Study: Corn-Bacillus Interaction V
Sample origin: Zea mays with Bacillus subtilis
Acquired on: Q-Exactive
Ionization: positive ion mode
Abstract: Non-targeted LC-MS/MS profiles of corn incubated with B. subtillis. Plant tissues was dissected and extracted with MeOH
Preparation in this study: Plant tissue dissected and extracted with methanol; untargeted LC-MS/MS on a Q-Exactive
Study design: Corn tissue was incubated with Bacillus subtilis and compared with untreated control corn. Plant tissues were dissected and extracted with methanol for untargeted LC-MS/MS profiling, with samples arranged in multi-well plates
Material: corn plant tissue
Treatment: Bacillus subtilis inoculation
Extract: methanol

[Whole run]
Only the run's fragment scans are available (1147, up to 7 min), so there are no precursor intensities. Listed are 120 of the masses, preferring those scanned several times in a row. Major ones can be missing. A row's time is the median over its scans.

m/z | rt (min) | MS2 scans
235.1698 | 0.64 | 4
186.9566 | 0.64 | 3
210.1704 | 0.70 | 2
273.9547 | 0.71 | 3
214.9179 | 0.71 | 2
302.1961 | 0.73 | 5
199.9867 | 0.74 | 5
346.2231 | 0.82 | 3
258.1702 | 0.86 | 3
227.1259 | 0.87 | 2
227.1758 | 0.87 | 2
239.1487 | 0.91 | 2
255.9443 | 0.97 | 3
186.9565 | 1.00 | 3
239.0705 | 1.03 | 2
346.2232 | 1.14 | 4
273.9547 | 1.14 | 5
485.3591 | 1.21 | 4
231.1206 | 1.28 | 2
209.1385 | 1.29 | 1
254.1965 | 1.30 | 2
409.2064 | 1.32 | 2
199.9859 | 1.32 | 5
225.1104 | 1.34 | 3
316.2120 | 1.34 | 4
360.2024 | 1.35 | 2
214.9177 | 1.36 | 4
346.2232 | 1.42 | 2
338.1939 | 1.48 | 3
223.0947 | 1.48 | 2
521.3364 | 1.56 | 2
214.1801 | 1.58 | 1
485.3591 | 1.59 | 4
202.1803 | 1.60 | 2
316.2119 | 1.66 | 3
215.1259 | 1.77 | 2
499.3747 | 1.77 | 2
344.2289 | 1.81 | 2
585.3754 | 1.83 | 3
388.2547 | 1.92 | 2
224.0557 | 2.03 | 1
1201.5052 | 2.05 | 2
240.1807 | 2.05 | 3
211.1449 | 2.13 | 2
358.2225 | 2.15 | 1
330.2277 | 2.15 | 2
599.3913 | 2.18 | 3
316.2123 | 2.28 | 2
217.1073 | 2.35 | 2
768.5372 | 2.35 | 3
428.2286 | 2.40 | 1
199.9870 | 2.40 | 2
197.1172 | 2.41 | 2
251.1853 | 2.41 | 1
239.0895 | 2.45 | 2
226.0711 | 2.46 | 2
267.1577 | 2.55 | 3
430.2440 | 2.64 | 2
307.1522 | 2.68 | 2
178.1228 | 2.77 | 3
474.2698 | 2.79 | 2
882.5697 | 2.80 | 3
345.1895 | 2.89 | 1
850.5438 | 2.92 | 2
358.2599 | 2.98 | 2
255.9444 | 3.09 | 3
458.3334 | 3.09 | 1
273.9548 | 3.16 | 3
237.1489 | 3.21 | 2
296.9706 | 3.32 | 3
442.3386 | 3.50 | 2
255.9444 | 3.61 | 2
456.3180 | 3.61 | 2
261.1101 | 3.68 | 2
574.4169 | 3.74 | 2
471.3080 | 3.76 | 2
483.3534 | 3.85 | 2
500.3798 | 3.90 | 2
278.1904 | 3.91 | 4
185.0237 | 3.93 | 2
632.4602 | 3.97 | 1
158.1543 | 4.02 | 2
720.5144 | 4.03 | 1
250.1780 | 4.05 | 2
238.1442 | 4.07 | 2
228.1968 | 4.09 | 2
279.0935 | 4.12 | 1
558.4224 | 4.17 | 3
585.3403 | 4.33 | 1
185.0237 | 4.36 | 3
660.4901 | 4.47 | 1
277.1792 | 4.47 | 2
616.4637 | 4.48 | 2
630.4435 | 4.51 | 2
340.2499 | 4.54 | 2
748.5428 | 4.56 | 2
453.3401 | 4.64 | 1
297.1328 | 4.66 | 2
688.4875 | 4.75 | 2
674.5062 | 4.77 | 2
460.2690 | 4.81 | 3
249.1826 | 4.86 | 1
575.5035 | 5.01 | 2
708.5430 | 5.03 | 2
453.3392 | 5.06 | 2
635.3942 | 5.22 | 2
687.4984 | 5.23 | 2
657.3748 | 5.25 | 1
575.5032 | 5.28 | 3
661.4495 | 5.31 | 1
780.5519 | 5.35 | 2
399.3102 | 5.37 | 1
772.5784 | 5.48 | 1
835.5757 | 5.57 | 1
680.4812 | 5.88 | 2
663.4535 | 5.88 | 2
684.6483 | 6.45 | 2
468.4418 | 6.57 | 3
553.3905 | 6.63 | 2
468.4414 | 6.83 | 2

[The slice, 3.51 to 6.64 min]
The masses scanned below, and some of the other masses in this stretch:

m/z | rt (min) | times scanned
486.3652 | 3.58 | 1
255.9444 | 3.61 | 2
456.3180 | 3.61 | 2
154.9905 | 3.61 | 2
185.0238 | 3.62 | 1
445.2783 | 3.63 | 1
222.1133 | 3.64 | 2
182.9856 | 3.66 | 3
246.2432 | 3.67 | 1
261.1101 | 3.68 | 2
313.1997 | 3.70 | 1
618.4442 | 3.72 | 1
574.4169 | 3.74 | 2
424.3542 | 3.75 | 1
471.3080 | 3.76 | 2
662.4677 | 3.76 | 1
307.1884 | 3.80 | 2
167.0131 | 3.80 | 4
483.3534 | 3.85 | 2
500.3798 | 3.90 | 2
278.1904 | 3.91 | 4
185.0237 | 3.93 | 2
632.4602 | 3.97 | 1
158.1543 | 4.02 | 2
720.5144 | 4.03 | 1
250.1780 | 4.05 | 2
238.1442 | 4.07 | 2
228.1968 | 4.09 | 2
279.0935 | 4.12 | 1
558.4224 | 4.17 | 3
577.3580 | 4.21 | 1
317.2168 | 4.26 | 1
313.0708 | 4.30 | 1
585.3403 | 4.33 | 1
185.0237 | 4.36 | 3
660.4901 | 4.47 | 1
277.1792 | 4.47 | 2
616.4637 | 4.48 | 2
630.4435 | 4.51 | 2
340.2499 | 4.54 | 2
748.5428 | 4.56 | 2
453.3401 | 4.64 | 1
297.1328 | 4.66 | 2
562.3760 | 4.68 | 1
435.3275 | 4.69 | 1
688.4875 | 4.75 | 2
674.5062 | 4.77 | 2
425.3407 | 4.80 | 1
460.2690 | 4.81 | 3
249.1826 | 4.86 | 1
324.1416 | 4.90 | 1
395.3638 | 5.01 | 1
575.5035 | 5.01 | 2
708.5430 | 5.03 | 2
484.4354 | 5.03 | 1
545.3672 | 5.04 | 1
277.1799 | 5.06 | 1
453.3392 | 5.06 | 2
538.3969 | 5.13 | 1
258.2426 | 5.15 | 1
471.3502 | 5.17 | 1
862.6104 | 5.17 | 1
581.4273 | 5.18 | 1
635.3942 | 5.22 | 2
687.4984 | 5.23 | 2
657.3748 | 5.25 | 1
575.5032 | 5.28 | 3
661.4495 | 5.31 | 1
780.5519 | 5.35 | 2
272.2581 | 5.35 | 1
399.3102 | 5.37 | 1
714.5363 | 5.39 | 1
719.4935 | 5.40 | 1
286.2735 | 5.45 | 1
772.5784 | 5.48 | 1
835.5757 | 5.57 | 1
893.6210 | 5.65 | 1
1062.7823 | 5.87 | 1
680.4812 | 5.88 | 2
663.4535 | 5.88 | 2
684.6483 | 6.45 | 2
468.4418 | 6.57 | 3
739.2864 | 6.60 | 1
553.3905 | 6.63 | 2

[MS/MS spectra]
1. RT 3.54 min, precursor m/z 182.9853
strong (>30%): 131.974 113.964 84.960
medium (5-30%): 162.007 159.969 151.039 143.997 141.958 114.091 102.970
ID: Likely inorganic or metal-containing ion.

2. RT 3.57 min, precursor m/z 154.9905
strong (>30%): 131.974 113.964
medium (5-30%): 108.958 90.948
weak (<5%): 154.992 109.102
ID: Likely inorganic or metal-containing ion.

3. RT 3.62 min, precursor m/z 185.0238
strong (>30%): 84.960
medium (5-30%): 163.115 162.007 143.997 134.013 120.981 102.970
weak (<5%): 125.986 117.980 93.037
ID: Probably not a sample metabolite as such: calcium adduct ion, CaC5H9N2O3+.

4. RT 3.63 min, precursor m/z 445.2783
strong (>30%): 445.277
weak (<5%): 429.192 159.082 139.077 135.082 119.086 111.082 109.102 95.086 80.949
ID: The ion is C21H42NaO8+. Another ion of the same compound would help confirm this.

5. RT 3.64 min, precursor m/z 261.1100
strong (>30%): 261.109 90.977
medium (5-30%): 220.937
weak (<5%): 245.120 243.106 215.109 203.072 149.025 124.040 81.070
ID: Likely inorganic or metal-containing ion.

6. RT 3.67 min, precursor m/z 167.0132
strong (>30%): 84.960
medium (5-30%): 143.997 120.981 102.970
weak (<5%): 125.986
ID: Likely inorganic or metal-containing ion.

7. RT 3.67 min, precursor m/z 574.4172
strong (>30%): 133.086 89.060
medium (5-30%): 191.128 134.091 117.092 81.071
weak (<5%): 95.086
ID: Ion C27H60NO11+, likely [M+NH4]+ of C27H56O11; structure open. Class: Organooxygen compounds.
Ranked candidates for C27H56O11 [M+NH4]+:
- CC(CO)OCC(C)OCC(C)OCC(C)OCC(C)OCC(C)OCC(C)OCCOCCOCCO (in silico), p=0.14
- not listed, p=0.86
Annotated peaks:
- 81.071: C6H9+
- 89.060: C4H9O2+
- 95.086: C7H11+
- 133.086: C6H13O3+
- 191.128: C9H19O4+

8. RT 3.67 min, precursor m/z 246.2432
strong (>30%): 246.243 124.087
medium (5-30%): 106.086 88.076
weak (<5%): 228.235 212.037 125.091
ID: The ion is C14H32NO2+.

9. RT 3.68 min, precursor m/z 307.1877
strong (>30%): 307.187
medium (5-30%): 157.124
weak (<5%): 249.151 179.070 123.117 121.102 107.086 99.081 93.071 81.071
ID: Ion C16H28NaO4+, likely [M+Na]+ of C16H28O4; structure open. A better scan would help confirm this.
Annotated peaks:
- 81.071: C6H9+
- 93.071: C7H9+
- 99.081: C6H11O+
- 107.086: C8H11+
- 121.102: C9H13+
- 123.117: C9H15+
- 307.187: C16H28NaO4+ precursor

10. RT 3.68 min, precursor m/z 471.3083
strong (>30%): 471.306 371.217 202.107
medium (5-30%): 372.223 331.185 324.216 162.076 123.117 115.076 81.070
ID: Tentative composition C24H43N2O7+. A better scan would help confirm this.
Annotated peaks:
- 81.070: C6H9+
- 115.076: C6H11O2+
- 123.117: C9H15+
- 162.076: C6H12NO4+
- 202.107: C9H16NO4+
- 324.216: C18H30NO4+
- 331.185: C15H27N2O6+
- 371.217: C18H31N2O6+
- 471.306: C24H43N2O7+ precursor

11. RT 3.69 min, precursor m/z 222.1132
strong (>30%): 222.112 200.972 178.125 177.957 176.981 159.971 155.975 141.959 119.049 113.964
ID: Tentative composition C12H16NO3+. Some main peaks are unassigned, so the spectrum may be mixed.

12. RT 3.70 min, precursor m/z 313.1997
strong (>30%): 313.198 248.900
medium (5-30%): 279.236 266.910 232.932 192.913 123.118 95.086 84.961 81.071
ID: Tentative composition C17H29O5+. This spectrum alone may not be enough to confirm it.

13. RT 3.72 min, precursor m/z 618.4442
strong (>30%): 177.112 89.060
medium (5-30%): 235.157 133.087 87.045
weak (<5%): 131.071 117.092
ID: The ion is C29H64NO12+. Class: Organooxygen compounds.
Annotated peaks:
- 87.045: C4H7O2+
- 89.060: C4H9O2+
- 177.112: C8H17O4+

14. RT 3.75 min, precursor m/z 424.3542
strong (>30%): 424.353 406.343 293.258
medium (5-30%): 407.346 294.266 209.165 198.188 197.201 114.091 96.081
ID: The ion is C24H46N3O3+.
Annotated peaks:
- 96.081: C6H10N+
- 114.091: C6H12NO+
- 197.201: C12H25N2+
- 209.165: C12H21N2O+
- 293.258: C18H33N2O+
- 406.343: C24H44N3O2+ (loss of H2O)
- 424.353: C24H46N3O3+ precursor

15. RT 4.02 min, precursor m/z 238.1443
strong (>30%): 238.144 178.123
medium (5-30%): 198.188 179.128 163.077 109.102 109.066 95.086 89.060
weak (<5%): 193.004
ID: The ion is C13H20NO3+.
Annotated peaks:
- 95.086: C7H11+
- 109.066: C7H9O+
- 109.102: C8H13+
- 178.123: C11H16NO+ (loss of C2H4O2)
- 238.144: C13H20NO3+ precursor

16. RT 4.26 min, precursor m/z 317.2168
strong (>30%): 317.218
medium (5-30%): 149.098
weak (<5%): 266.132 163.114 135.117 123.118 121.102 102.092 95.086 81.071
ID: By mass alone: 123.118 C9H15+, 95.086 C7H11+, 81.071 C6H9+. Formula: undetermined. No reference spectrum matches.

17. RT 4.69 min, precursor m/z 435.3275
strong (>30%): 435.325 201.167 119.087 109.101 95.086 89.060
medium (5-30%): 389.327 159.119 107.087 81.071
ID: The ion is C30H43O2+.
Annotated peaks:
- 81.071: C6H9+
- 95.086: C7H11+
- 107.087: C8H11+
- 109.101: C8H13+
- 119.087: C9H11+
- 435.325: C30H43O2+ precursor

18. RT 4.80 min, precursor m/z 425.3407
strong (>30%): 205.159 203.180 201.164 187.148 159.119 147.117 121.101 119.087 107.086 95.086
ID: The ion is C29H45O2+.
Annotated peaks:
- 95.086: C7H11+
- 107.086: C8H11+
- 121.101: C9H13+
- 147.117: C11H15+
- 187.148: C14H19+
- 201.164: C15H21+
- 203.180: C15H23+
- 205.159: C14H21O+

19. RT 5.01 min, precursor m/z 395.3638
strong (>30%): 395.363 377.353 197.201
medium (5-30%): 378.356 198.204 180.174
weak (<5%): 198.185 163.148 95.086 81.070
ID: Tentative composition C24H47N2O2+.
Annotated peaks:
- 81.070: C6H9+
- 180.174: C12H22N+
- 197.201: C12H25N2+
- 198.185: C12H24NO+
- 377.353: C24H45N2O+ (loss of H2O)
- 395.363: C24H47N2O2+ precursor

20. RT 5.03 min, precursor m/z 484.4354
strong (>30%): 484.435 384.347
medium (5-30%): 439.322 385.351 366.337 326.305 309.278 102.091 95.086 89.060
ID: The ion is C29H58NO4+. Class: Fatty Acyls.
Annotated peaks:
- 95.086: C7H11+
- 102.091: C5H12NO+
- 309.278: C20H37O2+
- 326.305: C20H40NO2+
- 366.337: C23H44NO2+
- 384.347: C23H46NO3+
- 484.435: C29H58NO4+ precursor

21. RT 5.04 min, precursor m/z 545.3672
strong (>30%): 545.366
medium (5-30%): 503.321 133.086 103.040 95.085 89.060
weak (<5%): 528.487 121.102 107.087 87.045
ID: Ion C27H54NaO9+, likely [M+Na]+ of C27H54O9; structure open. Another ion of the same compound would help confirm this.
Annotated peaks:
- 87.045: C4H7O2+
- 89.060: C4H9O2+
- 95.085: C7H11+
- 103.040: C4H7O3+
- 107.087: C8H11+
- 121.102: C9H13+
- 133.086: C6H13O3+
- 503.321: C24H48NaO9+ (loss of C3H6)
- 545.366: C27H54NaO9+ precursor

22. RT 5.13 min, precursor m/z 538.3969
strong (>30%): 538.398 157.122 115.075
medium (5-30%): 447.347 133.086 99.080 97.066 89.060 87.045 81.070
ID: By mass alone: 97.066 C6H9O+, 89.060 C4H9O2+, 87.045 C4H7O2+, 81.070 C6H9+. Formula: undetermined. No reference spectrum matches.

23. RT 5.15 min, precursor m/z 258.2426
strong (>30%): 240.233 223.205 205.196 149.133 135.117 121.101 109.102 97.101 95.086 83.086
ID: The ion is C15H32NO2+.
Annotated peaks:
- 83.086: C6H11+
- 95.086: C7H11+
- 97.101: C7H13+
- 109.102: C8H13+
- 121.101: C9H13+
- 135.117: C10H15+
- 205.196: C15H25+ (loss of 2 H2O + NH3)
- 223.205: C15H27O+ (loss of H2O + NH3)
- 240.233: C15H30NO+ (loss of H2O)

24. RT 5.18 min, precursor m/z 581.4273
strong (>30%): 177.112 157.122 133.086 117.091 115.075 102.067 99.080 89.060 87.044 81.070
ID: The ion is C30H61O10+. Another ion of the same compound would help confirm this.
Annotated peaks:
- 81.070: C6H9+
- 87.044: C4H7O2+
- 89.060: C4H9O2+
- 99.080: C6H11O+
- 115.075: C6H11O2+
- 117.091: C6H13O2+
- 133.086: C6H13O3+
- 157.122: C9H17O2+
- 177.112: C8H17O4+

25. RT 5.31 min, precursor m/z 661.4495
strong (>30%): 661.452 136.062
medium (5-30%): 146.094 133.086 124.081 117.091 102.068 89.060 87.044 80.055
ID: The ion is C33H66NaO11+. Another ion of the same compound would help confirm this.

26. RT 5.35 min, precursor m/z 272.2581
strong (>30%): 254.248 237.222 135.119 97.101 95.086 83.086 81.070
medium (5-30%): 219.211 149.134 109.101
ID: The ion is C16H34NO2+.
Annotated peaks:
- 81.070: C6H9+
- 83.086: C6H11+
- 95.086: C7H11+
- 97.101: C7H13+
- 109.101: C8H13+
- 219.211: C16H27+ (loss of 2 H2O + NH3)
- 237.222: C16H29O+ (loss of H2O + NH3)
- 254.248: C16H32NO+ (loss of H2O)

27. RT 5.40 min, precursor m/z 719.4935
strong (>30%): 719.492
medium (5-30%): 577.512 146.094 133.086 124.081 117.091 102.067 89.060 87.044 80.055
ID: By mass alone: 89.060 C4H9O2+, 87.044 C4H7O2+. Formula: undetermined. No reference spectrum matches.

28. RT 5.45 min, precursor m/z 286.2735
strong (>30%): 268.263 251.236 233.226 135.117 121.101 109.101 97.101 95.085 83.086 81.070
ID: The ion is C17H36NO2+.
Annotated peaks:
- 81.070: C6H9+
- 83.086: C6H11+
- 95.085: C7H11+
- 97.101: C7H13+
- 109.101: C8H13+
- 121.101: C9H13+
- 135.117: C10H15+
- 233.226: C17H29+ (loss of 2 H2O + NH3)
- 251.236: C17H31O+ (loss of H2O + NH3)
- 268.263: C17H34NO+ (loss of H2O)

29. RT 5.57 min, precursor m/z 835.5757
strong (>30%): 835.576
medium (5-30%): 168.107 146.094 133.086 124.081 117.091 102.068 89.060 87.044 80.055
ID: By mass alone: 89.060 C4H9O2+, 87.044 C4H7O2+. Formula: undetermined. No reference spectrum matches.

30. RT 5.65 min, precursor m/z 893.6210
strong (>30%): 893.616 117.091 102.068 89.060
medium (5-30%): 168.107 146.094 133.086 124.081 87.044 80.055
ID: By mass alone: 89.060 C4H9O2+, 87.044 C4H7O2+. Formula: undetermined. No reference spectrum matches.

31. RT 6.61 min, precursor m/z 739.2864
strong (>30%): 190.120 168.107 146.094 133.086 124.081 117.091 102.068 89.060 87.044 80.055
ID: By mass alone: 89.060 C4H9O2+, 87.044 C4H7O2+. Formula: undetermined. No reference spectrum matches.

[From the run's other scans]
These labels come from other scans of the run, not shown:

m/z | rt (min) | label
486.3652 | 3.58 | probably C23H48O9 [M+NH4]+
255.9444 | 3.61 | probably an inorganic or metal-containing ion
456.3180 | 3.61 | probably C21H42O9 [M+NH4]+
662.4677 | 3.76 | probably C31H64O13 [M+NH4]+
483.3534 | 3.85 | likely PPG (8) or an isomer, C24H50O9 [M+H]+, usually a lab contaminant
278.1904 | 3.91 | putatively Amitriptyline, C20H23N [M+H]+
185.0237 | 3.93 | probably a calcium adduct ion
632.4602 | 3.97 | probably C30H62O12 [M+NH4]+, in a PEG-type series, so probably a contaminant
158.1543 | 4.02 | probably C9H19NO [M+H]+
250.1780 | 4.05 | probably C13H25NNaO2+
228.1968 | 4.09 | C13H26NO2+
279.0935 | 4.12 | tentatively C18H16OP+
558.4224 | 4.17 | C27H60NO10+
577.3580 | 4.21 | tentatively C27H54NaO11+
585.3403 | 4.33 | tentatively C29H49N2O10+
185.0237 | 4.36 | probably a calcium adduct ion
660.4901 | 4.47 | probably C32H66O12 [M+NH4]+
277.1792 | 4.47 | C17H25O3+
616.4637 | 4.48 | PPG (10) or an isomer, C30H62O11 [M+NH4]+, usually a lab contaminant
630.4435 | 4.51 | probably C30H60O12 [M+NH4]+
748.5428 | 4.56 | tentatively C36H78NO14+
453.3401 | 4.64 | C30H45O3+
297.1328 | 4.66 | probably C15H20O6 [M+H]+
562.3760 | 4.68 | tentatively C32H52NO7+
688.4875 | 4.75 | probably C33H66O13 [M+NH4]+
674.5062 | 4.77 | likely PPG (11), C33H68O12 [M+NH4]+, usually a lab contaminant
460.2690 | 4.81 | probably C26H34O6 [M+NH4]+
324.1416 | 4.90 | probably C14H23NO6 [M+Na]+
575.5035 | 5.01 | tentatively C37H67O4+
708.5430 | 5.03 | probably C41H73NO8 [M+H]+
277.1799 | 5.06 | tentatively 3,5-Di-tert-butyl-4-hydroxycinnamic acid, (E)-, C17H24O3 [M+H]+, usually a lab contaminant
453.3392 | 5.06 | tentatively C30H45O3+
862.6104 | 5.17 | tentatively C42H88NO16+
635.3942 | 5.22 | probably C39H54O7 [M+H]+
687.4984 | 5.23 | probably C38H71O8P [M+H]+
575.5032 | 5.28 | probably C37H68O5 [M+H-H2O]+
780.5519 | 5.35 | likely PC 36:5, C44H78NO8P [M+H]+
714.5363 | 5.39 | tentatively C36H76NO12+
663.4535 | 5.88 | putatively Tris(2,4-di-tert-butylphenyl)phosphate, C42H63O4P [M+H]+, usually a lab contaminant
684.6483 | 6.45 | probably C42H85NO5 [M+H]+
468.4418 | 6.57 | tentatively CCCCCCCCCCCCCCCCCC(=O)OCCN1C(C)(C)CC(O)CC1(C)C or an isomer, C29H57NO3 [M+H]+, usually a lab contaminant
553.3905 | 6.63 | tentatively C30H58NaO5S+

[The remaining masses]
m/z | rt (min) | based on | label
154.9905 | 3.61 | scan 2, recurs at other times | probably an inorganic or metal-containing ion (perhaps background, or a peak's tail)
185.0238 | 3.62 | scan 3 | probably a calcium adduct ion
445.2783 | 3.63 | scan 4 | probably C21H42NaO8+
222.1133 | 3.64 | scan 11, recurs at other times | tentatively C12H16NO3+ (the spectrum may be mixed) (perhaps background, or a peak's tail)
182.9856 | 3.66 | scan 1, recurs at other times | probably an inorganic or metal-containing ion (perhaps background, or a peak's tail)
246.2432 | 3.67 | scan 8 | probably C14H32NO2+
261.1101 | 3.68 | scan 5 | probably an inorganic or metal-containing ion
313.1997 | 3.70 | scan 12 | tentatively C17H29O5+
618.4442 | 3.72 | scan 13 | C29H64NO12+
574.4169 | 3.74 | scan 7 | probably C27H56O11 [M+NH4]+
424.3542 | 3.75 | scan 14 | C24H46N3O3+
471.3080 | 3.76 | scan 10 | tentatively C24H43N2O7+
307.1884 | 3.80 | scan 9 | probably C16H28O4 [M+Na]+
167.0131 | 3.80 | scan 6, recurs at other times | probably an inorganic or metal-containing ion (perhaps background, or a peak's tail)
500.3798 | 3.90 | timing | probably [M+NH4]+ of the molecule that gives 483.3534 (likely PPG (8) or an isomer), usually a lab contaminant
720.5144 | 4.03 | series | likely an ethoxylated polymer, one of a series with steps of C2H4O
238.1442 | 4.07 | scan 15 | C13H20NO3+
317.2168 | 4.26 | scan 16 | no label
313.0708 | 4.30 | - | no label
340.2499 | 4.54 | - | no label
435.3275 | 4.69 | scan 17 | C30H43O2+
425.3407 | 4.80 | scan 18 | C29H45O2+
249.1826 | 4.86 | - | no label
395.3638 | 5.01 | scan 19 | tentatively C24H47N2O2+
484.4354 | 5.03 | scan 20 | C29H58NO4+
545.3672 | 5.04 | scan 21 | probably C27H54O9 [M+Na]+
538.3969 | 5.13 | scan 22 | no label
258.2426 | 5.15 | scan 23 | C15H32NO2+
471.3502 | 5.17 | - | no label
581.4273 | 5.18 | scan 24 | probably C30H61O10+
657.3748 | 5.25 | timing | probably [M+Na]+ of the molecule that gives 635.3942 (C39H54O7)
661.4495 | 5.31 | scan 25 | probably C33H66NaO11+
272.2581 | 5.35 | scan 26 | C16H34NO2+
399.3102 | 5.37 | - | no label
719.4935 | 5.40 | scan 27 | no label
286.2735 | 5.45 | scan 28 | C17H36NO2+
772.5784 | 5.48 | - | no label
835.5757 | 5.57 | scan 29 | no label
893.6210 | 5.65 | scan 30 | no label
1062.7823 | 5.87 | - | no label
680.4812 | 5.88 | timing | probably [M+NH4]+ of the molecule that gives 663.4535 (putatively Tris(2,4-di-tert-butylphenyl)phosphate), usually a lab contaminant
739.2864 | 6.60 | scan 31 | no label

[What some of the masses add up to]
- At 3.85 min, 2 masses probably come from one molecule, likely PPG (8) or an isomer (C24H50O9), usually a lab contaminant: 483.3534 [M+H]+ and 500.3798 [M+NH4]+.
- At 5.22 min, 2 masses probably come from one molecule, C39H54O7: 635.3942 [M+H]+ and 657.3748 [M+Na]+.
- At 5.88 min, 2 masses probably come from one molecule, putatively Tris(2,4-di-tert-butylphenyl)phosphate (C42H63O4P), usually a lab contaminant: 663.4535 [M+H]+ and 680.4812 [M+NH4]+.